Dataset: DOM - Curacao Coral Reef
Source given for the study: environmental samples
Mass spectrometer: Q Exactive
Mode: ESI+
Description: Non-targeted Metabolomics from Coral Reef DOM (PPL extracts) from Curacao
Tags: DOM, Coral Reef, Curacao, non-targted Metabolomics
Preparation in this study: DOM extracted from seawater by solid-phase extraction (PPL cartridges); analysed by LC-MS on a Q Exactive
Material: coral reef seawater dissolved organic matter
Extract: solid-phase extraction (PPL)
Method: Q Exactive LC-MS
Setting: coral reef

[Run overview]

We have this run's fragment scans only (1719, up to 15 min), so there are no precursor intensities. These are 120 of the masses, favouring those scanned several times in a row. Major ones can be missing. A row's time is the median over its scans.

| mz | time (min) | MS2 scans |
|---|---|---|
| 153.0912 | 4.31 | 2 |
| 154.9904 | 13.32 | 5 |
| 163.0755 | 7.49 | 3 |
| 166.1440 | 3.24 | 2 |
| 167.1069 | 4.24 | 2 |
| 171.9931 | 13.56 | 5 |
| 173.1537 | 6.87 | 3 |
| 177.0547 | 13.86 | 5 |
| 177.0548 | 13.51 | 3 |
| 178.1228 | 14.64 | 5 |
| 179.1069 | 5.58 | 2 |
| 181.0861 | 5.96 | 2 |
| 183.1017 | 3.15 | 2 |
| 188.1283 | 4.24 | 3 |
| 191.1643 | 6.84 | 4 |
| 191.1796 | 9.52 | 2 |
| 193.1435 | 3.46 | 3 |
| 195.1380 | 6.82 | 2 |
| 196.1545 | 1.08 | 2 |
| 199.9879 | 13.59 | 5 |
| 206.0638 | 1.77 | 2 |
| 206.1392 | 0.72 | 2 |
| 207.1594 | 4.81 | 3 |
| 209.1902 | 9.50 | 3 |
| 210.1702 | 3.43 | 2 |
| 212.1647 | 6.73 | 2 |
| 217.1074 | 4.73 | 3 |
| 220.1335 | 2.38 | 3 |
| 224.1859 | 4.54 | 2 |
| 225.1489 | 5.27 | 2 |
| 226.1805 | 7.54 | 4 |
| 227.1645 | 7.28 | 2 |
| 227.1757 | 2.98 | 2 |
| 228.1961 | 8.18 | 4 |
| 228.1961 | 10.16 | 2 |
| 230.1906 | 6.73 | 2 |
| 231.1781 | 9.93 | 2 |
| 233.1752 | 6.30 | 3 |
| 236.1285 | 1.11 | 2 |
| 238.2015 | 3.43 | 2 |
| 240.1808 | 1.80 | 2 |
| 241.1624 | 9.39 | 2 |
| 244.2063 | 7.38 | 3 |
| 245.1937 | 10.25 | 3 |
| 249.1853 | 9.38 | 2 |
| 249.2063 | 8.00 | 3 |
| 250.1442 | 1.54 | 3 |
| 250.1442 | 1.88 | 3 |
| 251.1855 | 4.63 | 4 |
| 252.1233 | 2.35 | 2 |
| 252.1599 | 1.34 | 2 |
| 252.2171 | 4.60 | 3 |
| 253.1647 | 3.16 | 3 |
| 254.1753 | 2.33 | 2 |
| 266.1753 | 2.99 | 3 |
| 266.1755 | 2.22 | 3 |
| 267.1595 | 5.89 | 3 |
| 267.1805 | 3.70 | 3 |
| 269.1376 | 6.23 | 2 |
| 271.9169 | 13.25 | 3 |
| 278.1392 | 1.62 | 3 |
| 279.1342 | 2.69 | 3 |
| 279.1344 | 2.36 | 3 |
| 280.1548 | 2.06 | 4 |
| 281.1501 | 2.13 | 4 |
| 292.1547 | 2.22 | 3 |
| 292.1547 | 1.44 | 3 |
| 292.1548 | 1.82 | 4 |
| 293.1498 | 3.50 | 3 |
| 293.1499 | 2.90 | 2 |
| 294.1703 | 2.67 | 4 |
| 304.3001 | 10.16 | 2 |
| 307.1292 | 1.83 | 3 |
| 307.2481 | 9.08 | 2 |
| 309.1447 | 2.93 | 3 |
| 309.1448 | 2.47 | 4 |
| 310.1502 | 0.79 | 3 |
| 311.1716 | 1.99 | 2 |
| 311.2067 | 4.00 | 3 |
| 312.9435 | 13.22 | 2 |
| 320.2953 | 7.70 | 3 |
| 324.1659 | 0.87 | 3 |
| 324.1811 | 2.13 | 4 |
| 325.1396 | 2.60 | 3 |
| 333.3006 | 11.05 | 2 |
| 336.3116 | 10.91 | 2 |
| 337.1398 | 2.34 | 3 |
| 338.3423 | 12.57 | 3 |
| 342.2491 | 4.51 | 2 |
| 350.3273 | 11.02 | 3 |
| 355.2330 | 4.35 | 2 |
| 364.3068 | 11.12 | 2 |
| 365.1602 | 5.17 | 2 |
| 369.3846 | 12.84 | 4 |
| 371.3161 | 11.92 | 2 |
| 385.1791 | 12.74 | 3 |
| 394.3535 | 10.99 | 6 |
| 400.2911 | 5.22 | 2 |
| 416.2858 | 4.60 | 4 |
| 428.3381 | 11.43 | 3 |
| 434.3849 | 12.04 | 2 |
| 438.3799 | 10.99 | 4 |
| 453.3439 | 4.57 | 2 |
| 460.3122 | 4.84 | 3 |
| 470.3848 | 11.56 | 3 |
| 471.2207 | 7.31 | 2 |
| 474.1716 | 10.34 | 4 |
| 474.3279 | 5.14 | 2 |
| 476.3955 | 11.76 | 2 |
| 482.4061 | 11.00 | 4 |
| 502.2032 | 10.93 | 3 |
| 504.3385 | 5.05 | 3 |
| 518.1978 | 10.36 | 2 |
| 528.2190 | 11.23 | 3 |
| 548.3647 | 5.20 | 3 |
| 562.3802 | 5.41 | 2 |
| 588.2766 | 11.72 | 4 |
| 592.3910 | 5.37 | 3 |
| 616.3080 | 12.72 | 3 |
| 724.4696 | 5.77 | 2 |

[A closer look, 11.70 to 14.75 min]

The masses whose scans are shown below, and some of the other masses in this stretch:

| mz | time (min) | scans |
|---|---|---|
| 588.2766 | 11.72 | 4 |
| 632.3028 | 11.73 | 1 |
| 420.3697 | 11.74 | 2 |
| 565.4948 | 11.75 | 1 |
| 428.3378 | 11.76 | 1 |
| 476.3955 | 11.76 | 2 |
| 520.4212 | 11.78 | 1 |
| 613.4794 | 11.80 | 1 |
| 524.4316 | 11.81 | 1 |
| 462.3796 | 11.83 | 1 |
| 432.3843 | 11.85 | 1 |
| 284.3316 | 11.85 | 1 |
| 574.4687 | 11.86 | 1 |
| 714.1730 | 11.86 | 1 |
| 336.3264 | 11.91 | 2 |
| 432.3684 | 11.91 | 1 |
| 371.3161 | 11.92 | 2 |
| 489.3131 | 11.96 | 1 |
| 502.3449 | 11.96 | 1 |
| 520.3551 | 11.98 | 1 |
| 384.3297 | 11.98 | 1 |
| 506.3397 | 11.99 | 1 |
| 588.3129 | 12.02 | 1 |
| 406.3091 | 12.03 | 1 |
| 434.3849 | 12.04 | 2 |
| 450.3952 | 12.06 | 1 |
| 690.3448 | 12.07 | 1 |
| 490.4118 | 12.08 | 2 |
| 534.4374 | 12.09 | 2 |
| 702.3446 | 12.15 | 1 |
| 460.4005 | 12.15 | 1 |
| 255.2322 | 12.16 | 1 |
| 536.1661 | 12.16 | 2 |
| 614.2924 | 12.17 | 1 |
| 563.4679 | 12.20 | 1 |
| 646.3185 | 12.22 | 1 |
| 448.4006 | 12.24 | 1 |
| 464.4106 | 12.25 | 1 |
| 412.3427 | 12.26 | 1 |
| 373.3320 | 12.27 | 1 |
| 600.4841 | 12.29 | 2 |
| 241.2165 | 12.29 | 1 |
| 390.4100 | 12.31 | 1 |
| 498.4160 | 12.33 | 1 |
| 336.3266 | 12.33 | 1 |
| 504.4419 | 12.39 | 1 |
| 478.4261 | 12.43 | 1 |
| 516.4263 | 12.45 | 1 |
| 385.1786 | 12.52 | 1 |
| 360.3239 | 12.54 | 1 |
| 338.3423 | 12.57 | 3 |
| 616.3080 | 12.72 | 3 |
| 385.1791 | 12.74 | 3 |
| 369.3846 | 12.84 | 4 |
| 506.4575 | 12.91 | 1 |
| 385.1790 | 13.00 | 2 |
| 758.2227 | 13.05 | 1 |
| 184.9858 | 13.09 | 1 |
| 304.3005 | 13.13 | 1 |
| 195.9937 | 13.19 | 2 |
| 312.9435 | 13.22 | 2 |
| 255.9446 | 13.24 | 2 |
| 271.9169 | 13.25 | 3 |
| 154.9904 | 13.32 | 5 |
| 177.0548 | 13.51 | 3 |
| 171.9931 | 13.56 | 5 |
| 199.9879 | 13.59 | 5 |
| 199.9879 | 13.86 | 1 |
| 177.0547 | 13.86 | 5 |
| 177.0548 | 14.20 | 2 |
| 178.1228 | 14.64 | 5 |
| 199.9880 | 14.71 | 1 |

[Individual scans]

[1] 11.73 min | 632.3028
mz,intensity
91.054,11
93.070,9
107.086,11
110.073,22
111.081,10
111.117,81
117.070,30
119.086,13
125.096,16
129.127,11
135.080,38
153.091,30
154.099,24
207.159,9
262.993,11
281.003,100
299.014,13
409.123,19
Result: Small ions: 153.091 C9H13O2+, 135.080 C9H11O+, 129.127 C8H17O+, 125.096 C8H13O+, 119.086 C9H11+, 117.070 C9H9+, 111.117 C8H15+, 111.081 C7H11O+, 107.086 C8H11+, 93.070 C7H9+, 91.054 C7H7+.

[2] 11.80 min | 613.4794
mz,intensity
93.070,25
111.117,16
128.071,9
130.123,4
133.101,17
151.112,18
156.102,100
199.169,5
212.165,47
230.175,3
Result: Formula candidates: C34H65N2O7+ 0.73. If C34H65N2O7+: peaks explained: 212.165 C12H22NO2+, 199.169 C12H23O2+, 156.102 C8H14NO2+, 151.112 C10H15O+, 133.101 C10H13+, 130.123 C7H16NO+, 128.071 C6H10NO2+, 111.117 C8H15+, 93.070 C7H9+.

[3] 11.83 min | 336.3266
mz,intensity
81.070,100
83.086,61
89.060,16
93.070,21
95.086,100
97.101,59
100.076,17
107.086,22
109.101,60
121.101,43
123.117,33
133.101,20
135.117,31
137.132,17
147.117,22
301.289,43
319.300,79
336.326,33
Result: Likely formula C22H41NO ([M+H]+, ion C22H42NO+).
Assigned peaks:
81.070 = C6H9+
83.086 = C6H11+
93.070 = C7H9+
95.086 = C7H11+
97.101 = C7H13+
100.076 = C5H10NO+
107.086 = C8H11+
109.101 = C8H13+
121.101 = C9H13+
123.117 = C9H15+
133.101 = C10H13+
135.117 = C10H15+
137.132 = C10H17+
147.117 = C11H15+
301.289 = C22H37+ loss of H2O + NH3
319.300 = C22H39O+ loss of NH3
336.326 = C22H42NO+ precursor

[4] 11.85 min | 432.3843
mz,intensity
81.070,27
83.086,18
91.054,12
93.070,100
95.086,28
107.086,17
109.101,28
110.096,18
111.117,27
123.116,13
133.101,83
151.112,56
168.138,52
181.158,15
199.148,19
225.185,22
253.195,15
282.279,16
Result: Likely formula C28H49NO2 ([M+H]+, ion C28H50NO2+).
Assigned peaks:
81.070 = C6H9+
83.086 = C6H11+
91.054 = C7H7+
93.070 = C7H9+
95.086 = C7H11+
107.086 = C8H11+
109.101 = C8H13+
110.096 = C7H12N+
111.117 = C8H15+
123.116 = C9H15+
133.101 = C10H13+
151.112 = C10H15O+
168.138 = C10H18NO+
181.158 = C12H21O+
199.148 = C15H19+
225.185 = C14H25O2+
282.279 = C18H36NO+

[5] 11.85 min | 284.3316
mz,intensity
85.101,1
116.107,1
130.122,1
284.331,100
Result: Composition C19H42N+; not identified further.

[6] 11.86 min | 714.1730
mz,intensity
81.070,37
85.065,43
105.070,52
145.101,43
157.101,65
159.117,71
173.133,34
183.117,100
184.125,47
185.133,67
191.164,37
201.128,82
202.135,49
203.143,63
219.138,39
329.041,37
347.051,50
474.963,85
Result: Small ions: 173.133 C13H17+, 159.117 C12H15+, 157.101 C12H13+, 145.101 C11H13+, 105.070 C8H9+, 85.065 C5H9O+, 81.070 C6H9+.

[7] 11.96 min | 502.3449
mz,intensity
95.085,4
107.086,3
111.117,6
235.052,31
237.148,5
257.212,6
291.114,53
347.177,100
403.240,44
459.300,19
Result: Formula candidates: C30H49NO3P+ 0.60. The first would be C30H48NO3P as [M+H]+. If C30H49NO3P+: fragments: 403.240 C24H36O3P+, 347.177 C20H28O3P+, 291.114 C16H20O3P+, 235.052 C12H12O3P+, 111.117 C8H15+, 95.085 C7H11+.

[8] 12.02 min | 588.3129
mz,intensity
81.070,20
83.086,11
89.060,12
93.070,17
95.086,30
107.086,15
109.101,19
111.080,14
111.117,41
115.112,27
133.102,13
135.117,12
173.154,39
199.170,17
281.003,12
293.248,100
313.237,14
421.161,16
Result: Small ions: 173.154 C10H21O2+, 135.117 C10H15+, 133.102 C10H13+, 115.112 C7H15O+, 111.117 C8H15+, 111.080 C7H11O+, 109.101 C8H13+, 107.086 C8H11+, 95.086 C7H11+, 93.070 C7H9+, 89.060 C4H9O2+, 83.086 C6H11+, 81.070 C6H9+. Formula candidates: C27H46N3O11+ 0.50; C39H42NO4+ 0.10.

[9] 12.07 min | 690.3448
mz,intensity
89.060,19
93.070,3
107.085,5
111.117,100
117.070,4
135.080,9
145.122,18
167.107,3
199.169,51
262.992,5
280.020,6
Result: Small ions: 145.122 C8H17O2+, 135.080 C9H11O+, 111.117 C8H15+, 89.060 C4H9O2+.

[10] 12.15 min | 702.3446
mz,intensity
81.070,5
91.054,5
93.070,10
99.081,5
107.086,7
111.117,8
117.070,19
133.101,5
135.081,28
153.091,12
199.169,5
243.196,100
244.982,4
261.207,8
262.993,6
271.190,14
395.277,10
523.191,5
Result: Small ions: 153.091 C9H13O2+, 135.081 C9H11O+, 133.101 C10H13+, 117.070 C9H9+, 111.117 C8H15+, 107.086 C8H11+, 93.070 C7H9+. Formula candidates: C32H52N3O14+ 0.50.

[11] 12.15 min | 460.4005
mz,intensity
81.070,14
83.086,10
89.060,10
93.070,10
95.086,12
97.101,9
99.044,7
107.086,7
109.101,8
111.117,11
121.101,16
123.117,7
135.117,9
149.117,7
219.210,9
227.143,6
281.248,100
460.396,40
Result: Tentative composition C26H54NO5+. This ion alone may not settle the call. Some main peaks are unassigned, so the spectrum may be mixed.

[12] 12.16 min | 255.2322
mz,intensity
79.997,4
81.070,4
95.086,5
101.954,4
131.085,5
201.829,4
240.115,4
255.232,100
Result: Tentative composition C16H31O2+.

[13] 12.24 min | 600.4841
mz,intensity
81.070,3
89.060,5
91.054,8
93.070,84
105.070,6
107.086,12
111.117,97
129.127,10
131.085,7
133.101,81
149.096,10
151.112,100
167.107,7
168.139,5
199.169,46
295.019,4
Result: Tentative composition C34H66NO7+. This ion alone may not settle the call.
Assigned peaks:
91.054 = C7H7+
93.070 = C7H9+
105.070 = C8H9+
107.086 = C8H11+
111.117 = C8H15+
129.127 = C8H17O+
131.085 = C10H11+
133.101 = C10H13+
149.096 = C10H13O+
151.112 = C10H15O+
167.107 = C10H15O2+
168.139 = C10H18NO+
199.169 = C12H23O2+

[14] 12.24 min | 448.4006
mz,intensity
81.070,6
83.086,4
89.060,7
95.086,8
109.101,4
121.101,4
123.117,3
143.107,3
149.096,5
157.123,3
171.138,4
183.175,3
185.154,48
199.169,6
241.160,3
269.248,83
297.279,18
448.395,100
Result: Small ions: 171.138 C10H19O2+, 149.096 C10H13O+, 109.101 C8H13+, 95.086 C7H11+, 89.060 C4H9O2+, 81.070 C6H9+. Formula candidates: C25H54NO5+ 0.28.

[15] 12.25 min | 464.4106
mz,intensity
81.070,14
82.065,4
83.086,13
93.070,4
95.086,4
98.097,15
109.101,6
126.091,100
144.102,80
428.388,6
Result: Likely formula C29H53NO3 ([M+H]+, ion C29H54NO3+).
Assigned peaks:
81.070 = C6H9+
82.065 = C5H8N+
83.086 = C6H11+
95.086 = C7H11+
98.097 = C6H12N+
109.101 = C8H13+
126.091 = C7H12NO+
144.102 = C7H14NO2+
428.388 = C29H50NO+ loss of 2 H2O

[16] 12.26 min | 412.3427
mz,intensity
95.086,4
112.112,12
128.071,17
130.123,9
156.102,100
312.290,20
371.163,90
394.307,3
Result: Composition C24H46NO4+; not identified further.
Assigned peaks:
95.086 = C7H11+
112.112 = C7H14N+
128.071 = C6H10NO2+
130.123 = C7H16NO+
156.102 = C8H14NO2+
312.290 = C19H38NO2+

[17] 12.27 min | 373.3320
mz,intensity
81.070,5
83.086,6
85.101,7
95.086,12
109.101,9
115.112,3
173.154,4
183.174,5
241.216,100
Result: Likely formula C22H44O4 ([M+H]+, ion C22H45O4+). Likely class: Fatty Acyls.
Assigned peaks:
81.070 = C6H9+
83.086 = C6H11+
85.101 = C6H13+
95.086 = C7H11+
109.101 = C8H13+
183.174 = C12H23O+
241.216 = C15H29O2+

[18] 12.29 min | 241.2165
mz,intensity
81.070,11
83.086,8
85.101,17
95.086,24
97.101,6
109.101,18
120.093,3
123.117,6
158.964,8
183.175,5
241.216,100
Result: Composition C15H29O2+; not identified further. Likely class: Fatty Acyls.
Assigned peaks:
81.070 = C6H9+
83.086 = C6H11+
85.101 = C6H13+
95.086 = C7H11+
97.101 = C7H13+
109.101 = C8H13+
120.093 = C9H12+•
123.117 = C9H15+
183.175 = C12H23O+ loss of C3H6O
241.216 = C15H29O2+ precursor

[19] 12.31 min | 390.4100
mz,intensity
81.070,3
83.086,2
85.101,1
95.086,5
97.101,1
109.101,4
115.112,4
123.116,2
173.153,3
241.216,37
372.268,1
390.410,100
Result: Small ions: 173.153 C10H21O2+, 115.112 C7H15O+, 109.101 C8H13+, 95.086 C7H11+, 81.070 C6H9+.

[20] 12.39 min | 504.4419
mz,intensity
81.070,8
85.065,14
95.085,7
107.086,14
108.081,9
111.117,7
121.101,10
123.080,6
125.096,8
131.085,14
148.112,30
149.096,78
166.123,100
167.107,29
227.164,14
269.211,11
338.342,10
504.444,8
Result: Composition C32H58NO3+; not identified further.
Assigned peaks:
81.070 = C6H9+
85.065 = C5H9O+
95.085 = C7H11+
107.086 = C8H11+
108.081 = C7H10N+
111.117 = C8H15+
121.101 = C9H13+
123.080 = C8H11O+
125.096 = C8H13O+
131.085 = C10H11+
148.112 = C10H14N+
149.096 = C10H13O+
166.123 = C10H16NO+
167.107 = C10H15O2+
227.164 = C13H23O3+
269.211 = C16H29O3+
338.342 = C22H44NO+
504.444 = C32H58NO3+ precursor

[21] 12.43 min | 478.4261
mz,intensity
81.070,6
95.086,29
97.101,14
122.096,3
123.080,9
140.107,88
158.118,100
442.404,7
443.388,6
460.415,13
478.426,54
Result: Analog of FA 22:1 amide of gamma-aminobutyric acid; mass difference +54.0470, +C4H6. Formula C30H55NO3, [M+H]+. Treat the relationship as a lead only.
Assigned peaks:
81.070 = C6H9+
95.086 = C7H11+
97.101 = C7H13+
140.107 = C8H14NO+
158.118 = C8H16NO2+
478.426 = C30H56NO3+ precursor

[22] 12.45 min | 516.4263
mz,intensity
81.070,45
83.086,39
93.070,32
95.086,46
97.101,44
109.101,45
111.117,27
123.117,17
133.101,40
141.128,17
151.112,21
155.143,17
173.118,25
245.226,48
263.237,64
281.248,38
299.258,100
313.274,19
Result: Composition C29H58NO6+; not identified further.
Assigned peaks:
81.070 = C6H9+
83.086 = C6H11+
93.070 = C7H9+
95.086 = C7H11+
97.101 = C7H13+
109.101 = C8H13+
111.117 = C8H15+
123.117 = C9H15+
133.101 = C10H13+
141.128 = C9H17O+
151.112 = C10H15O+
155.143 = C10H19O+
173.118 = C9H17O3+
245.226 = C18H29+
263.237 = C18H31O+
281.248 = C18H33O2+
299.258 = C18H35O3+
313.274 = C19H37O3+

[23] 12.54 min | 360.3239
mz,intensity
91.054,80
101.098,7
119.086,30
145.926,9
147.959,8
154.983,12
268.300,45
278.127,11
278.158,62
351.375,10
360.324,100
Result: A weak lead: FA 22:1 amide, C22H43NO, [M+Na]+. This ion alone may not settle the call.
Assigned peaks:
91.054 = C7H7+
119.086 = C9H11+
268.300 = C18H38N+ loss of C4H5NaO
360.324 = C22H43NNaO+ precursor

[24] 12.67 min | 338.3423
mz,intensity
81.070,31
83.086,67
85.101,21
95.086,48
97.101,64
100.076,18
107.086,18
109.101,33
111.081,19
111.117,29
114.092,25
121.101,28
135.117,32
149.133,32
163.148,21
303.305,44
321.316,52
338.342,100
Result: Comes out with scan 23, and together they fit one molecule, C22H43NO, as [M+Na]+ there and [M+H]+ here. That would make the ion C22H44NO+.
Assigned peaks:
81.070 = C6H9+
83.086 = C6H11+
85.101 = C6H13+
95.086 = C7H11+
97.101 = C7H13+
100.076 = C5H10NO+
107.086 = C8H11+
109.101 = C8H13+
111.081 = C7H11O+
111.117 = C8H15+
114.092 = C6H12NO+
121.101 = C9H13+
135.117 = C10H15+
149.133 = C11H17+
163.148 = C12H19+
303.305 = C22H39+ loss of H2O + NH3
321.316 = C22H41O+ loss of NH3
338.342 = C22H44NO+ precursor

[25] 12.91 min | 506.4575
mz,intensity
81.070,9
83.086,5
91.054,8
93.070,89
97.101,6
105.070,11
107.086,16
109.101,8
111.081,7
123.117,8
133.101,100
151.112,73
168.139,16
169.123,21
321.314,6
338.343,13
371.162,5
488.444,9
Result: Composition C32H60NO3+; not identified further.
Assigned peaks:
81.070 = C6H9+
83.086 = C6H11+
91.054 = C7H7+
93.070 = C7H9+
97.101 = C7H13+
105.070 = C8H9+
107.086 = C8H11+
109.101 = C8H13+
111.081 = C7H11O+
123.117 = C9H15+
133.101 = C10H13+
151.112 = C10H15O+
168.139 = C10H18NO+
169.123 = C10H17O2+
338.343 = C22H44NO+

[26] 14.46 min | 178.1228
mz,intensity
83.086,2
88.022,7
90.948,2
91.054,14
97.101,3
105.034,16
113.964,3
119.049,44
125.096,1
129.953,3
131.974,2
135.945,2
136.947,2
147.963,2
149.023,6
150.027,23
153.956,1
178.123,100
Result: Composition C11H16NO+; not identified further.
Chance of each structure for C11H16NO [M]+:
0.51 trimethyl(phenacyl)azanium, C[N+](C)(C)CC(=O)c1ccccc1
0.49 none of these
Assigned peaks:
83.086 = C6H11+ loss of C5H5NO
91.054 = C7H7+ loss of C4H9NO
97.101 = C7H13+ loss of C4H3NO
105.034 = C7H5O+ loss of C4H11N
119.049 = C8H7O+ loss of C3H9N
178.123 = C11H16NO+ precursor

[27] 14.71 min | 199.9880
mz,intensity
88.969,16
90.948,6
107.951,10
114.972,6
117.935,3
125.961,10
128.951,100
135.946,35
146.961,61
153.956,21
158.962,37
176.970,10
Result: Reads as inorganic or metal-containing ion.

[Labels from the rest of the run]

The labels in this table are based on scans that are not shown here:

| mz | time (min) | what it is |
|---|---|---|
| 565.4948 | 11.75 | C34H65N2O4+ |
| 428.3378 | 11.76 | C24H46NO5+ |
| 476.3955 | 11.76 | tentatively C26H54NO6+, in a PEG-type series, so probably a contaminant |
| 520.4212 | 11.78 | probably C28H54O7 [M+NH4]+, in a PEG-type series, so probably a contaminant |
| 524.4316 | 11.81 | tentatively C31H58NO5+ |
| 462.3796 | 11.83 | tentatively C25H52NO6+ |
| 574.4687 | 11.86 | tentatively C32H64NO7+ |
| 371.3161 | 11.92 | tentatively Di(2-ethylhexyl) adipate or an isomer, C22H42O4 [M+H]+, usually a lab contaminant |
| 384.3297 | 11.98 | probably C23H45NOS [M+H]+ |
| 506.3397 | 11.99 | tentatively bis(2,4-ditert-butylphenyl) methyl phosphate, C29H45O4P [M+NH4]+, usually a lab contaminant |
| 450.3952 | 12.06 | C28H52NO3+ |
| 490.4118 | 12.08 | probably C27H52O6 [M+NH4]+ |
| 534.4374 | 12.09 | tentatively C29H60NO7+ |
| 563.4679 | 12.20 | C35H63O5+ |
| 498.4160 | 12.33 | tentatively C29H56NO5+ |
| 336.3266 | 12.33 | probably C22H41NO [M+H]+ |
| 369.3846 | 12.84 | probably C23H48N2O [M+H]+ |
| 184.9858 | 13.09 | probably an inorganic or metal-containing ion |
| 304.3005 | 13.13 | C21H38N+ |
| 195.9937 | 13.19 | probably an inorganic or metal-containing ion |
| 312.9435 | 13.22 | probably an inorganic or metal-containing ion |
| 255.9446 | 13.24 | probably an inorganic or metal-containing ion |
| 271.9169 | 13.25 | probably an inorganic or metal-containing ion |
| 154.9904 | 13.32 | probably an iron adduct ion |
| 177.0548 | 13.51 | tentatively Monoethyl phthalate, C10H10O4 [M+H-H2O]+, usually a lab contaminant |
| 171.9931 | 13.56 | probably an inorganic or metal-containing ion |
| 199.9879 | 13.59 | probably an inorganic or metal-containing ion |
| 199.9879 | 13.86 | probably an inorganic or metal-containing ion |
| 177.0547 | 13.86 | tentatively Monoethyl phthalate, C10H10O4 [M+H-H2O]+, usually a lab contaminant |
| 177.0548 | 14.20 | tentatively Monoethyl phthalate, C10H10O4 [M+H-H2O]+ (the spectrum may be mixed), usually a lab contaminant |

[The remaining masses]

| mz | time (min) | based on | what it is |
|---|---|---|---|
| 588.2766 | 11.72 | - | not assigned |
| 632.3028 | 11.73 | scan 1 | not assigned |
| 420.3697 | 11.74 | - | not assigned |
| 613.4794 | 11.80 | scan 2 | not assigned |
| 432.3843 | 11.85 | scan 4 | probably C28H49NO2 [M+H]+ |
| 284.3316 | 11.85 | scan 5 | probably C19H42N+ |
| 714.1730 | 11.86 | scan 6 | not assigned |
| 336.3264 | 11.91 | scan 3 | probably C22H41NO [M+H]+ |
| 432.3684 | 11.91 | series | probably a PEG-type polymer or detergent, in a series 44.026 Da apart in neutral mass |
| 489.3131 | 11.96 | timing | probably [M+H]+ of the molecule that gives 506.3397 (tentatively bis(2,4-ditert-butylphenyl) methyl phosphate), usually a lab contaminant |
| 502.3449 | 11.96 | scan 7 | not assigned |
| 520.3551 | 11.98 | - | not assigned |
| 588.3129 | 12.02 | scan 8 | not assigned |
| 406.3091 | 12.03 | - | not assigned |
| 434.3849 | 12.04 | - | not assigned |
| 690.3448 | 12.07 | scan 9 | not assigned |
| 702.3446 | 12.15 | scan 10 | not assigned |
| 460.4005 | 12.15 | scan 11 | tentatively C26H54NO5+ (the spectrum may be mixed) |
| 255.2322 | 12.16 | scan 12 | tentatively C16H31O2+ |
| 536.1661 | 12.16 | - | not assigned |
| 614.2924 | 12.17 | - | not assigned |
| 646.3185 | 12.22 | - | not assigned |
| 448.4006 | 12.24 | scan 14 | not assigned |
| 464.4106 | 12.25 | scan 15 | probably C29H53NO3 [M+H]+ |
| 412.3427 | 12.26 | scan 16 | C24H46NO4+ |
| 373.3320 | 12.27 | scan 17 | probably C22H44O4 [M+H]+ |
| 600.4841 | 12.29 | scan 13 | tentatively C34H66NO7+ |
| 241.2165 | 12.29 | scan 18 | C15H29O2+ |
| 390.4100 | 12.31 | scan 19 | not assigned |
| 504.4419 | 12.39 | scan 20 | C32H58NO3+ |
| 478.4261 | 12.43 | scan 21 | probably C30H55NO3 [M+H]+ |
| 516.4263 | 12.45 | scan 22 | C29H58NO6+ |
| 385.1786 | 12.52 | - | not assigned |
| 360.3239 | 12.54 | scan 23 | tentatively FA 22:1 amide, C22H43NO [M+Na]+, usually a lab contaminant |
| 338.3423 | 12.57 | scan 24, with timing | probably [M+H]+ of the molecule that gives 360.3239 (tentatively FA 22:1 amide), usually a lab contaminant |
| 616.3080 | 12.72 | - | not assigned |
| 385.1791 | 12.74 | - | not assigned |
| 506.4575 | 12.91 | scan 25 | C32H60NO3+ |
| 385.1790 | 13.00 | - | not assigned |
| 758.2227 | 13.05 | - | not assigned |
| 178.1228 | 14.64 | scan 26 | C11H16NO+ |
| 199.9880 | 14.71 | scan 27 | probably an inorganic or metal-containing ion |

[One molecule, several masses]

- At 11.99 min, 2 masses probably come from one molecule, tentatively bis(2,4-ditert-butylphenyl) methyl phosphate (C29H45O4P), usually a lab contaminant: 506.3397 [M+NH4]+ and 489.3131 [M+H]+.
- At 12.54 min, 2 masses probably come from one molecule, tentatively FA 22:1 amide (C22H43NO), usually a lab contaminant: 360.3239 [M+Na]+ and 338.3423 [M+H]+.